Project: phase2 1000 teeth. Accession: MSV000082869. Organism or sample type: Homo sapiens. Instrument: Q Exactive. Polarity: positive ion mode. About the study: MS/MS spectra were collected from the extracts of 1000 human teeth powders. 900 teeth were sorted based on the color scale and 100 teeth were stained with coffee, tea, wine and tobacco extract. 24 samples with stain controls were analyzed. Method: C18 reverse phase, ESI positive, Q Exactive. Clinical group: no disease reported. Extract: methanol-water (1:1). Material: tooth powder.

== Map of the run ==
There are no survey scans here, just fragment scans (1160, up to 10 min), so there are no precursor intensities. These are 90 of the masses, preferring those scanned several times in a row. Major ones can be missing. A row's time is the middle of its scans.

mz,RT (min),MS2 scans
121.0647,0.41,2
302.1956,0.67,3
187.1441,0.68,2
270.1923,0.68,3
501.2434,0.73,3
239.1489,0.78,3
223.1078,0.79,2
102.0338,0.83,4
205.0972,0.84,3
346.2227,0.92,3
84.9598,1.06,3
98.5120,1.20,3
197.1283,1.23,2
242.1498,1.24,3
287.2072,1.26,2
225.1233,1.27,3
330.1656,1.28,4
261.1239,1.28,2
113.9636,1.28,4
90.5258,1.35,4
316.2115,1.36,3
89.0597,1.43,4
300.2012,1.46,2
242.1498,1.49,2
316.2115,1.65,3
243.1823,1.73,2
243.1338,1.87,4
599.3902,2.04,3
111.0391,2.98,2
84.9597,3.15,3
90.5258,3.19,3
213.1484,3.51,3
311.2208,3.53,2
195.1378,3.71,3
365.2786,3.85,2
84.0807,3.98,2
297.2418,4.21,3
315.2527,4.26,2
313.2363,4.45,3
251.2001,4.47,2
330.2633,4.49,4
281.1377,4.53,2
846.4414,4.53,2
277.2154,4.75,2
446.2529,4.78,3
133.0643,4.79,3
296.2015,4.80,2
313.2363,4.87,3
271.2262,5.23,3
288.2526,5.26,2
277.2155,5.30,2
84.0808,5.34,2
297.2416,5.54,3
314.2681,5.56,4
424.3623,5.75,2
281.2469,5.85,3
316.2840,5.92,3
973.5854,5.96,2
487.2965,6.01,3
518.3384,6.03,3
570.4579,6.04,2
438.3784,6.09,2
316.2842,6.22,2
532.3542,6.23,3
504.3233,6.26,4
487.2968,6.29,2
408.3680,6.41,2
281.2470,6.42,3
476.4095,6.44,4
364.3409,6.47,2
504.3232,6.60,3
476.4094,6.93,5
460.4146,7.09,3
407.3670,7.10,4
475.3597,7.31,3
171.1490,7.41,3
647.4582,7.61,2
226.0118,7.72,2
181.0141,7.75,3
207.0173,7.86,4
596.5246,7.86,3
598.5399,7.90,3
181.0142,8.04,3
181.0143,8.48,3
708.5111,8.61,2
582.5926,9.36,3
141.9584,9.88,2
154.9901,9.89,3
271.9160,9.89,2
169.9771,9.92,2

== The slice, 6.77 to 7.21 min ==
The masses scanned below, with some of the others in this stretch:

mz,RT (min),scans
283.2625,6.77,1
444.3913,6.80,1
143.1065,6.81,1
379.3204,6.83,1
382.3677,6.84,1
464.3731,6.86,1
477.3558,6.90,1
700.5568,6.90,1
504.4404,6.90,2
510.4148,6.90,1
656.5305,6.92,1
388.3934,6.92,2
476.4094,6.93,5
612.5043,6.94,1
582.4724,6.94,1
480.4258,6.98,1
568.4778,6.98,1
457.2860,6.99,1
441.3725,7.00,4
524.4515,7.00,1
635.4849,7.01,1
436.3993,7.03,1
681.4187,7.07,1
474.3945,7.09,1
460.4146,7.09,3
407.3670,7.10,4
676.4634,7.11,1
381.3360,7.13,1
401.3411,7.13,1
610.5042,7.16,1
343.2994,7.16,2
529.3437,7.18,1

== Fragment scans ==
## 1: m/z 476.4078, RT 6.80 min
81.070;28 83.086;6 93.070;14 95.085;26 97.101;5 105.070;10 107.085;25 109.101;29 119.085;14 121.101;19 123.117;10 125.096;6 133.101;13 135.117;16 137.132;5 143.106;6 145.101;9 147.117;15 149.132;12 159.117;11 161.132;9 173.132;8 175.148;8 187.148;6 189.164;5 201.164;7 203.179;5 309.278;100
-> C30H54NO3+; most likely C30H50O3 as [M+NH4]+. No structure assigned. Estimated probability 0.92.
Assigned peaks: 309.278: C20H37O2+; 203.179: C15H23+; 201.164: C15H21+; 189.164: C14H21+; 187.148: C14H19+; 175.148: C13H19+; 173.132: C13H17+; 161.132: C12H17+; 159.117: C12H15+; 149.132: C11H17+; 147.117: C11H15+; 145.101: C11H13+; 143.106: C8H15O2+; 137.132: C10H17+; 135.117: C10H15+; 133.101: C10H13+; 125.096: C8H13O+; 123.117: C9H15+; 121.101: C9H13+; 119.085: C9H11+; 109.101: C8H13+; 107.085: C8H11+; 105.070: C8H9+; 97.101: C7H13+; 95.085: C7H11+; 93.070: C7H9+; 83.086: C6H11+; 81.070: C6H9+

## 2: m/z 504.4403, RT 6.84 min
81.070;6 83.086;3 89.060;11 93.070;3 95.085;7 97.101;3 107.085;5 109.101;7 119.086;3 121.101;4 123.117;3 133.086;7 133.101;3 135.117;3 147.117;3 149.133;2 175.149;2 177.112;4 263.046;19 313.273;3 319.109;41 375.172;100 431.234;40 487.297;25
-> C32H58NO3+; most likely C32H54O3 as [M+NH4]+. No structure assigned. Much of the strong signal is not assigned to this ion.

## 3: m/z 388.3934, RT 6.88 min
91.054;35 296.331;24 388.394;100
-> N-Benzyldimethylstearyl ammonium, CCCCCCCCCCCCCCCCCC[N+](C)(C)Cc1ccccc1 or a close isomer (C27H50N, [M]+). Estimated probability 0.97. Class: Benzene and substituted derivatives.
Assigned peaks: 388.394: precursor; 296.331: C20H42N+ (C7H8 lost); 91.054: C7H7+

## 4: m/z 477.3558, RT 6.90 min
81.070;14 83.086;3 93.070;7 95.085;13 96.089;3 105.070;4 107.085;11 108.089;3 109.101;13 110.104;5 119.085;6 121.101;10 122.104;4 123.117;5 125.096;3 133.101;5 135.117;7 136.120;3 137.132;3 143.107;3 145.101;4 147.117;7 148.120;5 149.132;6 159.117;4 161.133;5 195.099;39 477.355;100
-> Low-mass fragments fit 161.133 C12H17+, 159.117 C12H15+, 149.132 C11H17+, 147.117 C11H15+, 145.101 C11H13+, 143.107 C8H15O2+, 137.132 C10H17+, 135.117 C10H15+, 133.101 C10H13+, 125.096 C8H13O+, 123.117 C9H15+, 121.101 C9H13+, 119.085 C9H11+, 109.101 C8H13+, 107.085 C8H11+, 105.070 C8H9+, 95.085 C7H11+, 93.070 C7H9+, 83.086 C6H11+, 81.070 C6H9+.

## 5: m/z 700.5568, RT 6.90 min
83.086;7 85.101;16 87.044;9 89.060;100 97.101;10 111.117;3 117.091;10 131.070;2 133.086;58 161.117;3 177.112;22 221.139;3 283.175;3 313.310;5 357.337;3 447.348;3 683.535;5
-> [M+NH4]+ of C36H74O11; a weak lead is CCCCCCCCCCCCCCCCOCCOCCOCCOCCOCCOCCOCCOCCOCCOCCO or something close to it. Estimated probability 0.51. Class: Organooxygen compounds.
Assigned peaks: 313.310: C20H41O2+; 177.112: C8H17O4+; 133.086: C6H13O3+; 117.091: C6H13O2+; 97.101: C7H13+; 89.060: C4H9O2+; 87.044: C4H7O2+; 85.101: C6H13+; 83.086: C6H11+

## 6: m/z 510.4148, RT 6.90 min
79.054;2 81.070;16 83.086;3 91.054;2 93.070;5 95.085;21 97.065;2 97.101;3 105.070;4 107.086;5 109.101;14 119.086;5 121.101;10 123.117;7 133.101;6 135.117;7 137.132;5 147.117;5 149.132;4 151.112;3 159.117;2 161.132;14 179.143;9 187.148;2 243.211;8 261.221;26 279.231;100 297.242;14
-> Ion formula probably C30H56NO5+. Estimated probability 0.80.
Assigned peaks: 297.242: C18H33O3+; 279.231: C18H31O2+; 261.221: C18H29O+; 243.211: C18H27+; 179.143: C12H19O+; 161.132: C12H17+; 149.132: C11H17+; 147.117: C11H15+; 137.132: C10H17+; 135.117: C10H15+; 133.101: C10H13+; 123.117: C9H15+; 121.101: C9H13+; 119.086: C9H11+; 109.101: C8H13+; 107.086: C8H11+; 95.085: C7H11+; 93.070: C7H9+; 81.070: C6H9+

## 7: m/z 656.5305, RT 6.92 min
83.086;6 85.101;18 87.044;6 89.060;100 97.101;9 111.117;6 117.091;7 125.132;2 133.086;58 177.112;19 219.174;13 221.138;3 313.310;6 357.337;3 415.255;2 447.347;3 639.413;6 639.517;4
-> [M+NH4]+ of C34H70O10; a weak lead is CCCCCCCCCCCCCCCCOCCOCCOCCOCCOCCOCCOCCOCCOCCO or something close to it. Estimated probability 0.66. Class: Organooxygen compounds.
Assigned peaks: 313.310: C20H41O2+; 219.174: C15H23O+; 117.091: C6H13O2+; 111.117: C8H15+; 97.101: C7H13+; 87.044: C4H7O2+; 85.101: C6H13+; 83.086: C6H11+

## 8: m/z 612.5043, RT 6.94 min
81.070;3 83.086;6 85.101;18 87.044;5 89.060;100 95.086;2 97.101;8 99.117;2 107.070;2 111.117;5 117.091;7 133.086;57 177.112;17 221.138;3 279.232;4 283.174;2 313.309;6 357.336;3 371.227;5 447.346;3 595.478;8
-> [M+NH4]+ of C32H66O9; a weak lead is CCCCCCCCCCCCCCCCOCCOCCOCCOCCOCCOCCOCCOCCO or something close to it. Estimated probability 0.54. Class: Organooxygen compounds.
Assigned peaks: 595.478: C32H67O9+ (NH3 lost); 371.227: C16H35O9+; 313.309: C20H41O2+; 117.091: C6H13O2+; 111.117: C8H15+; 97.101: C7H13+; 87.044: C4H7O2+; 85.101: C6H13+; 83.086: C6H11+

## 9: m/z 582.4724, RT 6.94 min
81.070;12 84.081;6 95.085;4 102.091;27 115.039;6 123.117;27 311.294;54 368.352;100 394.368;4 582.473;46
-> Composition C34H64NO6+; not identified further. Estimated probability 0.93.
Assigned peaks: 582.473: precursor; 394.368: C25H48NO2+; 368.352: C23H46NO2+; 311.294: C20H39O2+; 123.117: C9H15+; 115.039: C5H7O3+; 102.091: C5H12NO+; 84.081: C5H10N+; 81.070: C6H9+

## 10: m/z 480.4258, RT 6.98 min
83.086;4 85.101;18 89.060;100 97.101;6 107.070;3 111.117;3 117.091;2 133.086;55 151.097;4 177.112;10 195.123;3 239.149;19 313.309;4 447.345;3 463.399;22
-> [M+NH4]+ of C26H54O6; a weak lead is 2-[2-[2-[2-(2-hexadecoxyethoxy)ethoxy]ethoxy]ethoxy]ethanol, CCCCCCCCCCCCCCCCOCCOCCOCCOCCOCCO or something close to it. Estimated probability 0.69. Class: Organooxygen compounds.
Assigned peaks: 463.399: C26H55O6+ (NH3 lost); 239.149: C10H23O6+; 151.097: C6H15O4+; 97.101: C7H13+; 85.101: C6H13+

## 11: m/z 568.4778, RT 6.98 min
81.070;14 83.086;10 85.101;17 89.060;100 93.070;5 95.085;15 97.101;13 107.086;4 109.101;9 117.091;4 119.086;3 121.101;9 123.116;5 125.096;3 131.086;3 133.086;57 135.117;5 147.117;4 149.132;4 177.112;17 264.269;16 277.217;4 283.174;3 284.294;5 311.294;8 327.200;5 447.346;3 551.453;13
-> [M+NH4]+ of C30H62O8; a weak lead is CCCCCCCCCCCCCCCCOCCOCCOCCOCCOCCOCCOCCO or something close to it. Estimated probability 0.65. Class: Organooxygen compounds.
Assigned peaks: 551.453: C30H63O8+ (NH3 lost); 327.200: C14H31O8+; 311.294: C20H39O2+; 284.294: C18H38NO+; 264.269: C18H34N+; 135.117: C10H15+; 123.116: C9H15+; 121.101: C9H13+; 109.101: C8H13+; 107.086: C8H11+; 97.101: C7H13+; 95.085: C7H11+; 93.070: C7H9+; 85.101: C6H13+; 83.086: C6H11+; 81.070: C6H9+

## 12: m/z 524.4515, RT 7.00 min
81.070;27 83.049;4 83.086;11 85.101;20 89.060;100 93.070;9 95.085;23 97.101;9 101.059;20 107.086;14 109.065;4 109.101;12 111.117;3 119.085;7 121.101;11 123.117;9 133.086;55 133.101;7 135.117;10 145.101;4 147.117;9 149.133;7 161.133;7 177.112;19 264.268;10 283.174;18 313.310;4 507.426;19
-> [M+NH4]+ of C28H58O7; a weak lead is CCCCCCCCCCCCCCCCOCCOCCOCCOCCOCCOCCO or something close to it. Estimated probability 0.50.
Assigned peaks: 507.426: C28H59O7+ (NH3 lost); 283.174: C12H27O7+; 264.268: C18H34N+; 161.133: C12H17+; 149.133: C11H17+; 147.117: C11H15+; 135.117: C10H15+; 133.101: C10H13+; 123.117: C9H15+; 121.101: C9H13+; 119.085: C9H11+; 109.101: C8H13+; 107.086: C8H11+; 101.059: C5H9O2+; 97.101: C7H13+; 95.085: C7H11+; 93.070: C7H9+; 85.101: C6H13+; 83.086: C6H11+; 83.049: C5H7O+; 81.070: C6H9+
Ranked candidates for C28H58O7 [M+NH4]+: CCCCCCCCCCCCCCCCOCCOCCOCCOCCOCCOCCO, p=26%; something else, p=74%

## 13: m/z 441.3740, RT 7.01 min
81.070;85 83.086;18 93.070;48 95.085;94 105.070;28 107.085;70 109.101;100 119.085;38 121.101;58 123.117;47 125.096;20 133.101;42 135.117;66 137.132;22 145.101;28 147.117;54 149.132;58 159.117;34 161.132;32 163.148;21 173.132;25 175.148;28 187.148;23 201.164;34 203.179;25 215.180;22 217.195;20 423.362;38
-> Composition C30H49O2+; not identified further. Estimated probability 1.00. Class: Prenol lipids.
Assigned peaks: 423.362: C30H47O+ (H2O lost); 217.195: C16H25+; 215.180: C16H23+; 203.179: C15H23+; 201.164: C15H21+; 187.148: C14H19+; 175.148: C13H19+; 173.132: C13H17+; 163.148: C12H19+; 161.132: C12H17+; 159.117: C12H15+; 149.132: C11H17+; 147.117: C11H15+; 145.101: C11H13+; 137.132: C10H17+; 135.117: C10H15+; 133.101: C10H13+; 125.096: C8H13O+; 123.117: C9H15+; 121.101: C9H13+; 119.085: C9H11+; 109.101: C8H13+; 107.085: C8H11+; 105.070: C8H9+; 95.085: C7H11+; 93.070: C7H9+; 83.086: C6H11+; 81.070: C6H9+

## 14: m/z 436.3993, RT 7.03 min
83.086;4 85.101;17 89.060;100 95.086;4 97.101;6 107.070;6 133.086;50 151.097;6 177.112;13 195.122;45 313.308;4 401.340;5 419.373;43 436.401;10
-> [M+NH4]+ of C24H50O5; probably 2-[2-[2-(2-hexadecoxyethoxy)ethoxy]ethoxy]ethanol, CCCCCCCCCCCCCCCCOCCOCCOCCOCCO or a near isomer. Estimated probability 0.73. Class: Organooxygen compounds.
Assigned peaks: 436.401: precursor; 419.373: C24H51O5+ (NH3 lost); 195.122: C8H19O5+; 151.097: C6H15O4+; 107.070: C4H11O3+; 97.101: C7H13+; 85.101: C6H13+; 83.086: C6H11+

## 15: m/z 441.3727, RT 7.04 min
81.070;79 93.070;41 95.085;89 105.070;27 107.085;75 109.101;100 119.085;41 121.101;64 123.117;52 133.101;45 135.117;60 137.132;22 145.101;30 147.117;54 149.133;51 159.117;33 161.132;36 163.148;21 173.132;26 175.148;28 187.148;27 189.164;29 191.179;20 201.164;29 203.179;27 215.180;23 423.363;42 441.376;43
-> Composition C30H49O2+; not identified further. Estimated probability 1.00. Class: Prenol lipids.
Assigned peaks: 441.376: precursor; 423.363: C30H47O+ (H2O lost); 215.180: C16H23+; 203.179: C15H23+; 201.164: C15H21+; 191.179: C14H23+; 189.164: C14H21+; 187.148: C14H19+; 175.148: C13H19+; 173.132: C13H17+; 163.148: C12H19+; 161.132: C12H17+; 159.117: C12H15+; 149.133: C11H17+; 147.117: C11H15+; 145.101: C11H13+; 137.132: C10H17+; 135.117: C10H15+; 133.101: C10H13+; 123.117: C9H15+; 121.101: C9H13+; 119.085: C9H11+; 109.101: C8H13+; 107.085: C8H11+; 105.070: C8H9+; 95.085: C7H11+; 93.070: C7H9+; 81.070: C6H9+

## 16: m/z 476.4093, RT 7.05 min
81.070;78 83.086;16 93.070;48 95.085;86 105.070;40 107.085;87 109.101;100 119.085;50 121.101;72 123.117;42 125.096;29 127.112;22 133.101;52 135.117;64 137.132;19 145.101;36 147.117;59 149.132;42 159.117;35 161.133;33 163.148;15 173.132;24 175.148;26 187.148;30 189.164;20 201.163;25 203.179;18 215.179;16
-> C30H54NO3+; most likely C30H50O3 as [M+NH4]+. No structure assigned. Estimated probability 0.91.
Assigned peaks: 215.179: C16H23+; 203.179: C15H23+; 201.163: C15H21+; 189.164: C14H21+; 187.148: C14H19+; 175.148: C13H19+; 173.132: C13H17+; 163.148: C12H19+; 161.133: C12H17+; 159.117: C12H15+; 149.132: C11H17+; 147.117: C11H15+; 145.101: C11H13+; 137.132: C10H17+; 135.117: C10H15+; 133.101: C10H13+; 127.112: C8H15O+; 125.096: C8H13O+; 123.117: C9H15+; 121.101: C9H13+; 119.085: C9H11+; 109.101: C8H13+; 107.085: C8H11+; 105.070: C8H9+; 95.085: C7H11+; 93.070: C7H9+; 83.086: C6H11+; 81.070: C6H9+

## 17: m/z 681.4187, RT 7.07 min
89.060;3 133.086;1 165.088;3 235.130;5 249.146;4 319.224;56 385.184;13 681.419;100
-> Candidate ion formulas, none certain: C35H62NaO11+ 0.27.

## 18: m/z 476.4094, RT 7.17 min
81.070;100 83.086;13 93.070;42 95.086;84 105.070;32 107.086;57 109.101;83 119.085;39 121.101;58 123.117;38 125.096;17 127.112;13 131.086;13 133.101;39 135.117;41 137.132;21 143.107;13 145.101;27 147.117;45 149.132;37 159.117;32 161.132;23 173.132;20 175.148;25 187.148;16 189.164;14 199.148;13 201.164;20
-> C30H54NO3+; most likely C30H50O3 as [M+NH4]+. No structure assigned. Estimated probability 0.91.
Assigned peaks: 201.164: C15H21+; 199.148: C15H19+; 189.164: C14H21+; 187.148: C14H19+; 175.148: C13H19+; 173.132: C13H17+; 161.132: C12H17+; 159.117: C12H15+; 149.132: C11H17+; 147.117: C11H15+; 145.101: C11H13+; 143.107: C8H15O2+; 137.132: C10H17+; 135.117: C10H15+; 133.101: C10H13+; 131.086: C10H11+; 127.112: C8H15O+; 125.096: C8H13O+; 123.117: C9H15+; 121.101: C9H13+; 119.085: C9H11+; 109.101: C8H13+; 107.086: C8H11+; 105.070: C8H9+; 95.086: C7H11+; 93.070: C7H9+; 83.086: C6H11+; 81.070: C6H9+

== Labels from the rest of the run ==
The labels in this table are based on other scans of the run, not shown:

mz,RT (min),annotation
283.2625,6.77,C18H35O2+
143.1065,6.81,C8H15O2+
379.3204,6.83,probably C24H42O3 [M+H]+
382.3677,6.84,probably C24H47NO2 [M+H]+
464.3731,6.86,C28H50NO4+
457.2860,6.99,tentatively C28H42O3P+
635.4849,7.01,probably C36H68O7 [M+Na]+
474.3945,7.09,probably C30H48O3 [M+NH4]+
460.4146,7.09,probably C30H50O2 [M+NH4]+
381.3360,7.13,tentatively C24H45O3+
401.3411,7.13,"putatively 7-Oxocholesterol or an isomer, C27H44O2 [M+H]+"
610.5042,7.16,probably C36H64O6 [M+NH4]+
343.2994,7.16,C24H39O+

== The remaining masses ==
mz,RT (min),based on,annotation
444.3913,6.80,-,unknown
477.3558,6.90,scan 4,unknown
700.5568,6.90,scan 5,"tentatively CCCCCCCCCCCCCCCCOCCOCCOCCOCCOCCOCCOCCOCCOCCOCCO or an isomer, C36H74O11 [M+NH4]+, usually a lab contaminant"
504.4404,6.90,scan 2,probably C32H54O3 [M+NH4]+ (the spectrum may be mixed)
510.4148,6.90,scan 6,tentatively C30H56NO5+
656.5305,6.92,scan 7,"tentatively CCCCCCCCCCCCCCCCOCCOCCOCCOCCOCCOCCOCCOCCOCCO or an isomer, C34H70O10 [M+NH4]+, usually a lab contaminant"
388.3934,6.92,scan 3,"N-Benzyldimethylstearyl ammonium or an isomer, C27H50N [M]+, usually a lab contaminant"
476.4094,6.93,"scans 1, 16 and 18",probably C30H50O3 [M+NH4]+
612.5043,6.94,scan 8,"tentatively CCCCCCCCCCCCCCCCOCCOCCOCCOCCOCCOCCOCCOCCO or an isomer, C32H66O9 [M+NH4]+, usually a lab contaminant"
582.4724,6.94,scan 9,C34H64NO6+
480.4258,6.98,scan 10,"tentatively 2-[2-[2-[2-(2-hexadecoxyethoxy)ethoxy]ethoxy]ethoxy]ethanol or an isomer, C26H54O6 [M+NH4]+, usually a lab contaminant"
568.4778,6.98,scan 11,"tentatively CCCCCCCCCCCCCCCCOCCOCCOCCOCCOCCOCCOCCO or an isomer, C30H62O8 [M+NH4]+, usually a lab contaminant"
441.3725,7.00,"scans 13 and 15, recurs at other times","C30H49O2+ (perhaps background, or a peak's tail)"
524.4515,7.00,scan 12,"tentatively CCCCCCCCCCCCCCCCOCCOCCOCCOCCOCCOCCO or an isomer, C28H58O7 [M+NH4]+, usually a lab contaminant"
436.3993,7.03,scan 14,"likely 2-[2-[2-(2-hexadecoxyethoxy)ethoxy]ethoxy]ethanol or an isomer, C24H50O5 [M+NH4]+, usually a lab contaminant"
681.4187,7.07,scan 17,unknown
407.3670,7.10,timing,probably [M+H-2H2O]+ of the molecule that gives 460.4146 (C30H50O2)
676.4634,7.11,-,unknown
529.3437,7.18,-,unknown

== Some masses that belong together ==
- At 7.09 min, 2 masses probably come from one molecule, C30H50O2: 460.4146 [M+NH4]+ and 407.3670 [M+H-2H2O]+.